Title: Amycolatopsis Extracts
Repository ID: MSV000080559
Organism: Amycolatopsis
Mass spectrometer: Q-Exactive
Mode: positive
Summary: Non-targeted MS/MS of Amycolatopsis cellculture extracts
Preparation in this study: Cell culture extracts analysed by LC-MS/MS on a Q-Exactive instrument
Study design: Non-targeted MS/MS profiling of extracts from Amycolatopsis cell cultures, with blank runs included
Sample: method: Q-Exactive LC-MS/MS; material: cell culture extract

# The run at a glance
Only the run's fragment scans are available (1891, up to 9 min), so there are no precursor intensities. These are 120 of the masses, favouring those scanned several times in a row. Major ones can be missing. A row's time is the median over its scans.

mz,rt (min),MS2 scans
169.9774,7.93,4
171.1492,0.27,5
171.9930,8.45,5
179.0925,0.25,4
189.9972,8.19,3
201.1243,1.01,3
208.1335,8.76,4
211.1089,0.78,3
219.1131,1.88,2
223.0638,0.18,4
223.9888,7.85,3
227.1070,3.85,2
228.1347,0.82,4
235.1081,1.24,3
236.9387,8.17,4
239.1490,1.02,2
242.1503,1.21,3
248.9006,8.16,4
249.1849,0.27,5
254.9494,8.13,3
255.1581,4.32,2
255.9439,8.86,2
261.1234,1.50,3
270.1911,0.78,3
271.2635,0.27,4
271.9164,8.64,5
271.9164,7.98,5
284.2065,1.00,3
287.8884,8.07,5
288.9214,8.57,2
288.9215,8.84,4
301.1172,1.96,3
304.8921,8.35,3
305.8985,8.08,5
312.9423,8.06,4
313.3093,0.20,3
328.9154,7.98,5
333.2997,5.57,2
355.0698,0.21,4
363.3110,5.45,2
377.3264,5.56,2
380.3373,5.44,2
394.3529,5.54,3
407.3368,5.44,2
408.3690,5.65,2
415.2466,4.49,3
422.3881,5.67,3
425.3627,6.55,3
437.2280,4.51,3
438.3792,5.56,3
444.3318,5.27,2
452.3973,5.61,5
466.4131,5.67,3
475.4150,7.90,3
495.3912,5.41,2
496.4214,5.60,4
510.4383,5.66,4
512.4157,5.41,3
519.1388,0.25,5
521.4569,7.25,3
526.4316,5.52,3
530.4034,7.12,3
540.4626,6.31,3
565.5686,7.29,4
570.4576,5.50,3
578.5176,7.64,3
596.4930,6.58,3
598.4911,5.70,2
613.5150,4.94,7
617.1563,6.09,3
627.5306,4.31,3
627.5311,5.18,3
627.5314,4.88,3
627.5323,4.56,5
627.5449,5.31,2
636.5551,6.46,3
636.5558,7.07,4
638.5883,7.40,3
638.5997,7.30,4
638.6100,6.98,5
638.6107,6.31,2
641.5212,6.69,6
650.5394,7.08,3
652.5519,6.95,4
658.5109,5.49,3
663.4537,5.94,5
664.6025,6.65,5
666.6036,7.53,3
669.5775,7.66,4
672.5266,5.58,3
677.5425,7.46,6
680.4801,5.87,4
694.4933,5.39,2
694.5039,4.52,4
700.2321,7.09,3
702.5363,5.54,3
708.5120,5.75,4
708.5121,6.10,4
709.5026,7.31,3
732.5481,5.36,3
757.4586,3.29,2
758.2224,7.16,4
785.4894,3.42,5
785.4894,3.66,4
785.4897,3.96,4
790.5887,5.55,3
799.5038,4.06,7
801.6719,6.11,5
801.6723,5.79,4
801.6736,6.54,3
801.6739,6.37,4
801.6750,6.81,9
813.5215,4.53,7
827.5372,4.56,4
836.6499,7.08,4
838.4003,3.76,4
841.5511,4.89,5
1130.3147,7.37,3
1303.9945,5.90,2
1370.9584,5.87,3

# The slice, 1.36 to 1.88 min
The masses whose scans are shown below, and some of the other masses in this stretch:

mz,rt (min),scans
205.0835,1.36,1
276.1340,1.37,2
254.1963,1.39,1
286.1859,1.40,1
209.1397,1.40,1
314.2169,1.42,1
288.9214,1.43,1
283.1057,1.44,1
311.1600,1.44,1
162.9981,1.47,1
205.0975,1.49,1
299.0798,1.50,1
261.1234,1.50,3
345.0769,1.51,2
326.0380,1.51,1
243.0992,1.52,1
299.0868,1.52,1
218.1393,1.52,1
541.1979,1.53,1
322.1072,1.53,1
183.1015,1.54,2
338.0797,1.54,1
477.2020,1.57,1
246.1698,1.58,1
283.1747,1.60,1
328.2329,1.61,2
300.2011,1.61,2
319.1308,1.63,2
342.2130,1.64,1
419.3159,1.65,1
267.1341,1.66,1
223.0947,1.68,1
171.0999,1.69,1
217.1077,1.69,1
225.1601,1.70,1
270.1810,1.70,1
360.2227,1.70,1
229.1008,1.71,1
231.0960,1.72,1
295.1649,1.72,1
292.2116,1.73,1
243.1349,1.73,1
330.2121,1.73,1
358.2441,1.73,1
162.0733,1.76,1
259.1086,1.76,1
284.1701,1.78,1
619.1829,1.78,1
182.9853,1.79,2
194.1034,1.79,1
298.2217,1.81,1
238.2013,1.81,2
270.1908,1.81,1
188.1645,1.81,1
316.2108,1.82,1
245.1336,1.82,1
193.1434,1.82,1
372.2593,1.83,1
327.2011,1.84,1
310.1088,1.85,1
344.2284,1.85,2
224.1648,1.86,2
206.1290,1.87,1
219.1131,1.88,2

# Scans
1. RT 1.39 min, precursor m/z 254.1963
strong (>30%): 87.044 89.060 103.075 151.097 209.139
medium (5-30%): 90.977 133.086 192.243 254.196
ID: Tentative composition C11H28NO5+.
Assigned peaks:
- 87.044 C4H7O2+
- 89.060 C4H9O2+
- 103.075 C5H11O2+
- 133.086 C6H13O3+
- 151.097 C6H15O4+
- 209.139 C9H21O5+ loss of C2H7N
- 254.196 C11H28NO5+ precursor

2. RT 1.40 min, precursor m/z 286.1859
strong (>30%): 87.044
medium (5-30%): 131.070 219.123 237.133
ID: C11H28NO7+; most likely C11H24O7 as [M+NH4]+. No structure assigned.
Structure candidates for C11H24O7 [M+NH4]+, most likely first:
- COC(O)COCCOCCOCCOCCO, p=0.15
- other, p=0.85
Assigned peaks:
- 87.044 C4H7O2+
- 131.070 C6H11O3+
- 219.123 C10H19O5+
- 237.133 C10H21O6+

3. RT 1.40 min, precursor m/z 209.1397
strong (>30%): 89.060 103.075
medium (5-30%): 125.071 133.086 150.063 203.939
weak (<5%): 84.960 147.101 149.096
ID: Tentatively COCCOCCOCCOCCO (C9H20O5, [M+H]+). This scan alone may not settle the call.
Structure candidates for C9H20O5 [M+H]+, most likely first:
- COCCOCCOCCOCCO, p=0.53
- other, p=0.47
Assigned peaks:
- 89.060 C4H9O2+
- 103.075 C5H11O2+
- 133.086 C6H13O3+ loss of C3H8O2

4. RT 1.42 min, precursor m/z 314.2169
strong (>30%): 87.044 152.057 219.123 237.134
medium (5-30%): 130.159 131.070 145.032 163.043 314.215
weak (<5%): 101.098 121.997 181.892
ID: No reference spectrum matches. No confident formula. Small ions: 130.159 C8H20N+, 87.044 C4H7O2+.

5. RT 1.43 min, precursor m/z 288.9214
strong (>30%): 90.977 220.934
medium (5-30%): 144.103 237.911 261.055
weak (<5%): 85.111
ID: Likely inorganic or metal-containing ion.

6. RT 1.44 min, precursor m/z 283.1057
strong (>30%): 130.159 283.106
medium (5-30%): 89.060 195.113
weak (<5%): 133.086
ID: Tentative composition C14H16N2NaO3+.

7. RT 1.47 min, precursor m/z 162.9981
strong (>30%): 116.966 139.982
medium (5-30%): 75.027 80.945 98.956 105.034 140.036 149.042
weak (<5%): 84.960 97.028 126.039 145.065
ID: Likely inorganic or metal-containing ion.

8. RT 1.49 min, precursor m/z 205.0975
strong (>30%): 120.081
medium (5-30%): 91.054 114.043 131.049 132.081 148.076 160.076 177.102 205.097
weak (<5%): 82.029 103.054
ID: Tentatively O=C1CNC(=O)C(Cc2ccccc2)N1 or a related isomer (C11H12N2O2, [M+H]+).
Assigned peaks:
- 91.054 C7H7+
- 120.081 C8H10N+ loss of C3H3NO2
- 131.049 C9H7O+ loss of C2H6N2O
- 132.081 C9H10N+ loss of C2H3NO2
- 148.076 C9H10NO+ loss of C2H3NO
- 160.076 C10H10NO+ loss of CH3NO
- 177.102 C10H13N2O+ loss of CO
- 205.097 C11H13N2O2+ precursor

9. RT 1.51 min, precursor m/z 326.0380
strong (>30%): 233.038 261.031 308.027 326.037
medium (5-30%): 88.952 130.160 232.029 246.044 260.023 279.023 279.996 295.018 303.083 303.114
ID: Likely Urothion, CSc1c(C(O)CO)sc2nc3nc(N)[nH]c(=O)c3nc12 (C11H11N5O3S2, [M+H]+).
Structure candidates for C11H11N5O3S2 [M+H]+, most likely first:
- Urothion, CSc1c(C(O)CO)sc2nc3nc(N)[nH]c(=O)c3nc12, p=0.74
- other, p=0.26
Assigned peaks:
- 88.952 C2HS2+
- 232.029 C9H6N5OS+ loss of C2H6O2S
- 246.044 C10H8N5OS+ loss of CH4O2S
- 260.023 C10H6N5O2S+
- 261.031 C10H7N5O2S+•
- 279.996 C9H6N5O2S2+ loss of C2H6O
- 308.027 C11H10N5O2S2+ loss of H2O
- 326.037 C11H12N5O3S2+ precursor

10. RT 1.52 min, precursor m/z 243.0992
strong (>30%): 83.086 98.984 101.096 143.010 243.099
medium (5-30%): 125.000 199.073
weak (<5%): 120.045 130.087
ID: Tentatively 2-butoxyethyl 2-hydroxyethyl hydrogen phosphate, CCCCOCCOP(=O)(O)OCCO (C8H19O6P, [M+H]+).
Structure candidates for C8H19O6P [M+H]+, most likely first:
- 2-butoxyethyl 2-hydroxyethyl hydrogen phosphate, CCCCOCCOP(=O)(O)OCCO, p=0.63
- other, p=0.37
Assigned peaks:
- 83.086 C6H11+
- 98.984 H4O4P+
- 101.096 C6H13O+
- 125.000 C2H6O4P+
- 143.010 C2H8O5P+
- 199.073 C6H16O5P+ loss of C2H4O
- 243.099 C8H20O6P+ precursor

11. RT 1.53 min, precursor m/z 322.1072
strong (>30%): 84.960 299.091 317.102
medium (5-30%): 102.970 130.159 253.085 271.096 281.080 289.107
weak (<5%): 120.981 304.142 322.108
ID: Probably not a sample metabolite as such: calcium adduct ion, CaC13H20N3O4+.

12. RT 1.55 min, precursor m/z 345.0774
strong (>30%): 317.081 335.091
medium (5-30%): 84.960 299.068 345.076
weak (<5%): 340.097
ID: Tentative composition C21H13O5+.
Assigned peaks:
- 317.081 C20H13O4+ loss of CO
- 345.076 C21H13O5+ precursor

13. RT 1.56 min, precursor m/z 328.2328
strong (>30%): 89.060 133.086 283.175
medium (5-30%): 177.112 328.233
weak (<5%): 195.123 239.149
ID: Tentatively CCOCCOCCOCCOCCOCCOCCO (C14H30O7, [M+NH4]+).
Structure candidates for C14H30O7 [M+NH4]+, most likely first:
- CCOCCOCCOCCOCCOCCOCCO, p=0.63
- other, p=0.37
Assigned peaks:
- 89.060 C4H9O2+
- 133.086 C6H13O3+
- 177.112 C8H17O4+
- 283.175 C12H27O7+ loss of C2H7N
- 328.233 C14H34NO7+ precursor

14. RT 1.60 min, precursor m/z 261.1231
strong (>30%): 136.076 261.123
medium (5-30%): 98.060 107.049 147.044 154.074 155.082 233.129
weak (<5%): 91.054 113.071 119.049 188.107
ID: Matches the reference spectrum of cyclo(tyrosyl-prolyl). Formula C14H16N2O3, ion [M+H]+, structure O=C1C(Cc2ccc(O)cc2)N=C(O)C2CCCN12. Isomers are not excluded.
Assigned peaks:
- 98.060 C5H8NO+
- 107.049 C7H7O+ hydroxybenzyl
- 113.071 C5H9N2O+
- 119.049 C8H7O+
- 136.076 C8H10NO+ tyrosine immonium
- 147.044 C9H7O2+
- 155.082 C7H11N2O2+ (*C1N=C(O)C2CCCN2C1=O)
- 188.107 C12H14NO+ loss of C2H3NO2
- 233.129 C13H17N2O2+ loss of CO
- 261.123 C14H17N2O3+ precursor

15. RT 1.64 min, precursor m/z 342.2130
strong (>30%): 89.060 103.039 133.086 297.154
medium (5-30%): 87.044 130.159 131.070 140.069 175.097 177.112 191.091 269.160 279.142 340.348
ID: Tentatively CCOC(=O)COCCOCCOCCOCCOCCO or a related isomer (C14H28O8, [M+NH4]+).
Structure candidates for C14H28O8 [M+NH4]+, most likely first:
- CCOC(=O)COCCOCCOCCOCCOCCO, p=0.42
- other, p=0.58
Assigned peaks:
- 87.044 C4H7O2+
- 89.060 C4H9O2+
- 103.039 C4H7O3+
- 131.070 C6H11O3+
- 133.086 C6H13O3+
- 175.097 C8H15O4+
- 177.112 C8H17O4+
- 269.160 C11H25O7+ loss of C3H7NO
- 297.154 C12H25O8+ loss of C2H7N

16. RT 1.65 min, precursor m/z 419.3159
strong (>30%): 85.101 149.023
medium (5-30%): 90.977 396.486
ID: [M+H]+ of C26H42O4; probably Diisononyl phthalate, CC(C)CCCCCCOC(=O)c1ccccc1C(=O)OCCCCCCC(C)C or a near isomer. Class: Benzene and substituted derivatives.
Structure candidates for C26H42O4 [M+H]+, most likely first:
- Diisononyl phthalate, CC(C)CCCCCCOC(=O)c1ccccc1C(=O)OCCCCCCC(C)C, p=0.46
- Bis(3,5,5-trimethylhexyl) phthalate, CC(CCOC(=O)c1ccccc1C(=O)OCCC(C)CC(C)(C)C)CC(C)(C)C, p=0.04
- other, p=0.50
Assigned peaks:
- 85.101 C6H13+
- 149.023 C8H5O3+

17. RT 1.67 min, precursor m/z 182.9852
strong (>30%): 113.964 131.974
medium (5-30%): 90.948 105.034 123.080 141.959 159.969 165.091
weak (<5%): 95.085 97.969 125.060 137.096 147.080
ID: Likely inorganic or metal-containing ion. This scan alone may not settle the call.

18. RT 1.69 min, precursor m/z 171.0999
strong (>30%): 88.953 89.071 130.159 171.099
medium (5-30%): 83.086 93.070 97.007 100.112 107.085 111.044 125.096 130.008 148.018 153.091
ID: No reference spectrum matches. No confident formula. Small ions: 107.085 C8H11+, 93.070 C7H9+, 83.086 C6H11+.

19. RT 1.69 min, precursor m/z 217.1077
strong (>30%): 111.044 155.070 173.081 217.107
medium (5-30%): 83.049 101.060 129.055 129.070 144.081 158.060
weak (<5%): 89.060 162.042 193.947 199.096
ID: Tentatively Lactone G (AA-DEG), O=C1CCCCC(=O)OCCOCCO1 (C10H16O5, [M+H]+).
Structure candidates for C10H16O5 [M+H]+, most likely first:
- Lactone G (AA-DEG), O=C1CCCCC(=O)OCCOCCO1, p=0.59
- other, p=0.41
Assigned peaks:
- 83.049 C5H7O+
- 89.060 C4H9O2+
- 101.060 C5H9O2+
- 111.044 C6H7O2+
- 129.055 C6H9O3+ loss of C4H8O2
- 155.070 C8H11O3+ loss of C2H6O2
- 173.081 C8H13O4+ loss of C2H4O
- 199.096 C10H15O4+ loss of H2O
- 217.107 C10H17O5+ precursor

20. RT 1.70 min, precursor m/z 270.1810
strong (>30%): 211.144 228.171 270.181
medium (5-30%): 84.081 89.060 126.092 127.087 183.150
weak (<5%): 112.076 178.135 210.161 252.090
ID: C13H24N3O3+; most likely C13H23N3O3 as [M+H]+. No structure assigned.
Structure candidates for C13H23N3O3 [M+H]+, most likely first:
- CC(=O)NCCCCC1NC(=O)C(C(C)C)NC1=O (in silico), p=0.16
- other, p=0.84
Assigned peaks:
- 84.081 C5H10N+
- 126.092 C7H12NO+
- 127.087 C6H11N2O+
- 183.150 C10H19N2O+ loss of C3H5NO2
- 211.144 C11H19N2O2+ loss of C2H5NO
- 228.171 C11H22N3O2+ loss of C2H2O
- 270.181 C13H24N3O3+ precursor

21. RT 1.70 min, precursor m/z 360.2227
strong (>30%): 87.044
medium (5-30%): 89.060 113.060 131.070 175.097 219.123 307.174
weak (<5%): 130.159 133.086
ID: Tentative composition C14H34NO9+. Another ion of the same compound would help confirm this.
Assigned peaks:
- 87.044 C4H7O2+
- 89.060 C4H9O2+
- 113.060 C6H9O2+
- 131.070 C6H11O3+
- 175.097 C8H15O4+
- 307.174 C14H27O7+ loss of 2 H2O + NH3

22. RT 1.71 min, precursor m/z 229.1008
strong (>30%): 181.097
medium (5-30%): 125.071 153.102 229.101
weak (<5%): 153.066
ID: Tentatively cyclo(methionylpropyl), CSCCC1NC(=O)C2CCCN2C1=O or a related isomer (C10H16N2O2S, [M+H]+).
Assigned peaks:
- 125.071 C6H9N2O+
- 153.102 C8H13N2O+ loss of C2H4OS
- 181.097 C9H13N2O2+ loss of CH4S
- 229.101 C10H17N2O2S+ precursor

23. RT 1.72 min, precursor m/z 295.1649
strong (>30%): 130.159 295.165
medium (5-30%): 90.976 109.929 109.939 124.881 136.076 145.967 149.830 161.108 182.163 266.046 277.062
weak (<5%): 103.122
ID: Tentative composition C15H23N2O4+. This scan alone may not settle the call.

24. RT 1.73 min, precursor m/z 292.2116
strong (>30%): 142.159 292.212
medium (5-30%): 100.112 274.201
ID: C14H30NO5+; most likely C14H29NO5 as [M+H]+. No structure assigned.
Structure candidates for C14H29NO5 [M+H]+, most likely first:
- CCCCCCCCNCC(O)C(=O)C(O)C(O)CO (in silico), p=0.07
- 6-(octylideneamino)hexane-1,2,3,4,5-pentol, CCCCCCCC=NCC(O)C(O)C(O)C(O)CO, p=0.04
- other, p=0.89
Assigned peaks:
- 100.112 C6H14N+
- 142.159 C9H20N+
- 274.201 C14H28NO4+ loss of H2O
- 292.212 C14H30NO5+ precursor

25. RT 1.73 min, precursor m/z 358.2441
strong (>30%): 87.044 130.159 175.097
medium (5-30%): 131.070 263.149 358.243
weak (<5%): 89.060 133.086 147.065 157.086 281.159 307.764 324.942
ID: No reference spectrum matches. No confident formula. Small ions: 130.159 C8H20N+, 87.044 C4H7O2+.

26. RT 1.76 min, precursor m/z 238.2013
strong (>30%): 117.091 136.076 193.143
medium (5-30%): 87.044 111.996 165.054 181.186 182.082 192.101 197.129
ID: Tentative composition C11H28NO4+. This scan alone may not settle the call.
Assigned peaks:
- 87.044 C4H7O2+
- 117.091 C6H13O2+
- 193.143 C9H21O4+ loss of C2H7N

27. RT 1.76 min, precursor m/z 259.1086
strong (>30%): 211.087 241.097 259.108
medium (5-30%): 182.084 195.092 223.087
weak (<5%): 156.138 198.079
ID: C14H15N2O3+; most likely C14H14N2O3 as [M+H]+. No structure assigned.
Assigned peaks:
- 182.084 C12H10N2+•
- 195.092 C13H11N2+ loss of CH2O2 + H2O
- 211.087 C13H11N2O+ loss of CH4O2
- 223.087 C14H11N2O+ loss of 2 H2O
- 241.097 C14H13N2O2+ loss of H2O
- 259.108 C14H15N2O3+ precursor

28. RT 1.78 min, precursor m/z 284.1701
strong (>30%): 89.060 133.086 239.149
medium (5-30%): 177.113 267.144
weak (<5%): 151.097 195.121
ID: Composition C11H26NO7+; not identified further.
Assigned peaks:
- 89.060 C4H9O2+
- 133.086 C6H13O3+
- 151.097 C6H15O4+
- 177.113 C8H17O4+
- 239.149 C10H23O6+ loss of CH3NO
- 267.144 C11H23O7+ loss of NH3

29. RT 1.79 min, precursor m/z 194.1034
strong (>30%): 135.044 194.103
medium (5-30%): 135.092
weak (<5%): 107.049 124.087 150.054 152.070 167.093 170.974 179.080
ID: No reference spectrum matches. No confident formula. Mass differences fit HCN to 167.093. Small ions: 135.092 C8H11N2+, 124.087 C6H10N3+.

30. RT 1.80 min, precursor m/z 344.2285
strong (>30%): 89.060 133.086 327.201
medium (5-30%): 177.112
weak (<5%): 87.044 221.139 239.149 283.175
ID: [M+NH4]+ of C14H30O8: heptaethylene glycol, OCCOCCOCCOCCOCCOCCOCCO.
Structure candidates for C14H30O8 [M+NH4]+, most likely first:
- heptaethylene glycol, OCCOCCOCCOCCOCCOCCOCCO, p=0.96
- other, p=0.04
Assigned peaks:
- 89.060 C4H9O2+ (*CCOCCO)
- 133.086 C6H13O3+ (*CCOCCOCCO)
- 177.112 C8H17O4+ (*CCOCCOCCOCCO)
- 327.201 C14H31O8+ loss of NH3

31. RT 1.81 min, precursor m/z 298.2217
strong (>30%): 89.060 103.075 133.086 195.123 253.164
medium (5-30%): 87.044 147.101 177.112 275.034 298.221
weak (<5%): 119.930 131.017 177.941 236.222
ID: Tentative composition C13H32NO6+.
Assigned peaks:
- 87.044 C4H7O2+
- 89.060 C4H9O2+
- 103.075 C5H11O2+
- 133.086 C6H13O3+
- 147.101 C7H15O3+
- 195.123 C8H19O5+
- 253.164 C11H25O6+ loss of C2H7N
- 298.221 C13H32NO6+ precursor

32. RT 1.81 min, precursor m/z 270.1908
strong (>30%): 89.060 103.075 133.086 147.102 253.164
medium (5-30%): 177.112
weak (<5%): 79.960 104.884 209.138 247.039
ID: [M+NH4]+ of C11H24O6: 2,5,8,11,14-Pentaoxahexadecan-16-ol, COCCOCCOCCOCCOCCO.
Structure candidates for C11H24O6 [M+NH4]+, most likely first:
- 2,5,8,11,14-Pentaoxahexadecan-16-ol, COCCOCCOCCOCCOCCO, p=0.95
- other, p=0.05
Assigned peaks:
- 89.060 C4H9O2+
- 103.075 C5H11O2+ (*CCOCCOC)
- 133.086 C6H13O3+
- 147.102 C7H15O3+ (*CCOCCOCCOC)
- 177.112 C8H17O4+
- 253.164 C11H25O6+ loss of NH3

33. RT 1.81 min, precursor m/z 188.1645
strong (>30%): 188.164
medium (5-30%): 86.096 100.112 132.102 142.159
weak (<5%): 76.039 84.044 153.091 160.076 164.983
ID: C10H22NO2+; most likely C10H21NO2 as [M+H]+. No structure assigned. Class: Carboxylic acids and derivatives.
Structure candidates for C10H21NO2 [M+H]+, most likely first:
- 2-(dibutylamino)acetic acid, CCCCN(CCCC)CC(=O)O, p=0.36
- other, p=0.64
Assigned peaks:
- 86.096 C5H12N+
- 100.112 C6H14N+ loss of C4H8O2
- 132.102 C6H14NO2+ loss of C4H8
- 142.159 C9H20N+ loss of CH2O2
- 188.164 C10H22NO2+ precursor

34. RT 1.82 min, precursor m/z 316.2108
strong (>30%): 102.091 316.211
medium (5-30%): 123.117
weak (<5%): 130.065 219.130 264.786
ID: Tentative composition C16H30NO5+. This scan alone may not settle the call.
Assigned peaks:
- 102.091 C5H12NO+
- 123.117 C9H15+
- 130.065 C9H8N+
- 316.211 C16H30NO5+ precursor

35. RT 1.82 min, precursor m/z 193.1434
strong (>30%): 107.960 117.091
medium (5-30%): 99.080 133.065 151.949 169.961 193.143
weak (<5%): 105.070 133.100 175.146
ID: C9H21O4+; most likely C9H20O4 as [M+H]+. No structure assigned.
Assigned peaks:
- 99.080 C6H11O+
- 105.070 C8H9+
- 117.091 C6H13O2+ loss of C3H8O2
- 193.143 C9H21O4+ precursor

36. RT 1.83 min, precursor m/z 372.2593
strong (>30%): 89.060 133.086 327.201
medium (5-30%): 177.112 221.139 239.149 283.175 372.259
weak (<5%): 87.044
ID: C16H38NO8+; most likely C16H34O8 as [M+NH4]+. No structure assigned.
Structure candidates for C16H34O8 [M+NH4]+, most likely first:
- CCOCCOCCOCCOCCOCCOCCOCCO, p=0.20
- other, p=0.80
Assigned peaks:
- 89.060 C4H9O2+
- 133.086 C6H13O3+
- 177.112 C8H17O4+
- 239.149 C10H23O6+
- 283.175 C12H27O7+ loss of C4H11NO
- 327.201 C14H31O8+ loss of C2H7N
- 372.259 C16H38NO8+ precursor

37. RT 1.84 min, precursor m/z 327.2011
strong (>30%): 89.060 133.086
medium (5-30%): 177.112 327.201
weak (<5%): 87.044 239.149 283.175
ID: Appears at about the same time as scan 30, and the two masses fit one molecule, C14H30O8, as [M+NH4]+ there and [M+H]+ here. So this ion is probably C14H31O8+.
Assigned peaks:
- 89.060 C4H9O2+
- 133.086 C6H13O3+
- 177.112 C8H17O4+
- 327.201 C14H31O8+ precursor

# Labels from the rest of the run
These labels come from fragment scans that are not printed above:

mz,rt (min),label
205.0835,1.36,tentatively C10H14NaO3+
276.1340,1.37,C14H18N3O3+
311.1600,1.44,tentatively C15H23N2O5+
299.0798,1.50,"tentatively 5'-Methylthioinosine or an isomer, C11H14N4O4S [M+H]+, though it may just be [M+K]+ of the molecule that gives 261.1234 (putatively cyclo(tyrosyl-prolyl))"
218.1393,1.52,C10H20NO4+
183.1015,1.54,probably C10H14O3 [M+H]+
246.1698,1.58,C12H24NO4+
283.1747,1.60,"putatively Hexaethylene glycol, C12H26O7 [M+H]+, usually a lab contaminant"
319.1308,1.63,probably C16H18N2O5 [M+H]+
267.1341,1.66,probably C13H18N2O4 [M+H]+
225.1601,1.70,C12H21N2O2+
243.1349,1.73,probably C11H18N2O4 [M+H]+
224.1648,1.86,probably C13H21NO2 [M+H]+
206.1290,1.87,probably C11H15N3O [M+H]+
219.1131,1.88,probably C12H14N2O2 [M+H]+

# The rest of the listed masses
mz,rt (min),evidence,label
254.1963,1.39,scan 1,tentatively C11H28NO5+
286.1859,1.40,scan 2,probably C11H24O7 [M+NH4]+
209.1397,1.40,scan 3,"tentatively COCCOCCOCCOCCO, C9H20O5 [M+H]+, usually a lab contaminant"
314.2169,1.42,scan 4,unknown
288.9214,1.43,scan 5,probably an inorganic or metal-containing ion
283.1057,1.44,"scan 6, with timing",probably [M+Na]+ of the molecule that gives 261.1234 (putatively cyclo(tyrosyl-prolyl))
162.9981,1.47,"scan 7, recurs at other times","probably an inorganic or metal-containing ion (perhaps background, or a peak's tail)"
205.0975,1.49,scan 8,"tentatively O=C1CNC(=O)C(Cc2ccccc2)N1 or an isomer, C11H12N2O2 [M+H]+"
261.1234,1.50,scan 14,"putatively cyclo(tyrosyl-prolyl), C14H16N2O3 [M+H]+"
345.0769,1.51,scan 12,tentatively C21H13O5+
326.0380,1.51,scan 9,"likely Urothion, C11H11N5O3S2 [M+H]+"
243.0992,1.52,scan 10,"tentatively 2-butoxyethyl 2-hydroxyethyl hydrogen phosphate, C8H19O6P [M+H]+, usually a lab contaminant"
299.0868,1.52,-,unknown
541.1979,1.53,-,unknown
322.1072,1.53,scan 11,probably a calcium adduct ion
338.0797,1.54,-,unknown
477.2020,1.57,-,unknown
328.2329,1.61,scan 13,"tentatively CCOCCOCCOCCOCCOCCOCCO, C14H30O7 [M+NH4]+, usually a lab contaminant"
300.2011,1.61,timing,"probably [M+NH4]+ of the molecule that gives 283.1747 (putatively Hexaethylene glycol), usually a lab contaminant"
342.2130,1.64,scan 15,"tentatively CCOC(=O)COCCOCCOCCOCCOCCO or an isomer, C14H28O8 [M+NH4]+, usually a lab contaminant"
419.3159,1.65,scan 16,"likely Diisononyl phthalate or an isomer, C26H42O4 [M+H]+, usually a lab contaminant"
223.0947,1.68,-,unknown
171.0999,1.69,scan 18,unknown
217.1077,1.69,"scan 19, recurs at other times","tentatively Lactone G (AA-DEG), C10H16O5 [M+H]+, usually a lab contaminant (perhaps background, or a peak's tail)"
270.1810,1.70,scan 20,probably C13H23N3O3 [M+H]+
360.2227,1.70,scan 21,tentatively C14H34NO9+
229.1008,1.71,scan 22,"tentatively cyclo(methionylpropyl) or an isomer, C10H16N2O2S [M+H]+"
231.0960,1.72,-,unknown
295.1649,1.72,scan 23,tentatively C15H23N2O4+
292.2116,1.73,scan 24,probably C14H29NO5 [M+H]+
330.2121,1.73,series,"probably a PEG-type polymer or detergent, in a series 44.026 Da apart in neutral mass"
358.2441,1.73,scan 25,unknown
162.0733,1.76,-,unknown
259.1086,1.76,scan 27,probably C14H14N2O3 [M+H]+
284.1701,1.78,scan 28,"C11H26NO7+, in a PEG-type series, so probably a contaminant"
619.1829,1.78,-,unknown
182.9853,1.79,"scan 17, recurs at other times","probably an inorganic or metal-containing ion (perhaps background, or a peak's tail)"
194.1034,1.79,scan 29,unknown
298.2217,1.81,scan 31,tentatively C13H32NO6+
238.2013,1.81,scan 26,tentatively C11H28NO4+
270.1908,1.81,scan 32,"2,5,8,11,14-Pentaoxahexadecan-16-ol, C11H24O6 [M+NH4]+, usually a lab contaminant"
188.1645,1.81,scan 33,probably C10H21NO2 [M+H]+
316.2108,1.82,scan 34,tentatively C16H30NO5+
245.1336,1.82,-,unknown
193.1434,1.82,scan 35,probably C9H20O4 [M+H]+
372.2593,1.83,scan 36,"probably C16H34O8 [M+NH4]+, in a PEG-type series, so probably a contaminant"
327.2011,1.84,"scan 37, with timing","probably [M+H]+ of the molecule that gives 344.2284 (heptaethylene glycol), usually a lab contaminant"
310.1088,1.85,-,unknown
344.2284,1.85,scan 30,"heptaethylene glycol, C14H30O8 [M+NH4]+, usually a lab contaminant"

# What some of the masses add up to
- At 1.50 min, 2 masses probably come from one molecule, putatively cyclo(tyrosyl-prolyl) (C14H16N2O3): 261.1234 [M+H]+ and 283.1057 [M+Na]+.
- At 1.60 min, 2 masses probably come from one molecule, putatively Hexaethylene glycol (C12H26O7), usually a lab contaminant: 283.1747 [M+H]+ and 300.2011 [M+NH4]+.
- At 1.85 min, 2 masses probably come from one molecule, heptaethylene glycol (C14H30O8), usually a lab contaminant: 344.2284 [M+NH4]+ and 327.2011 [M+H]+.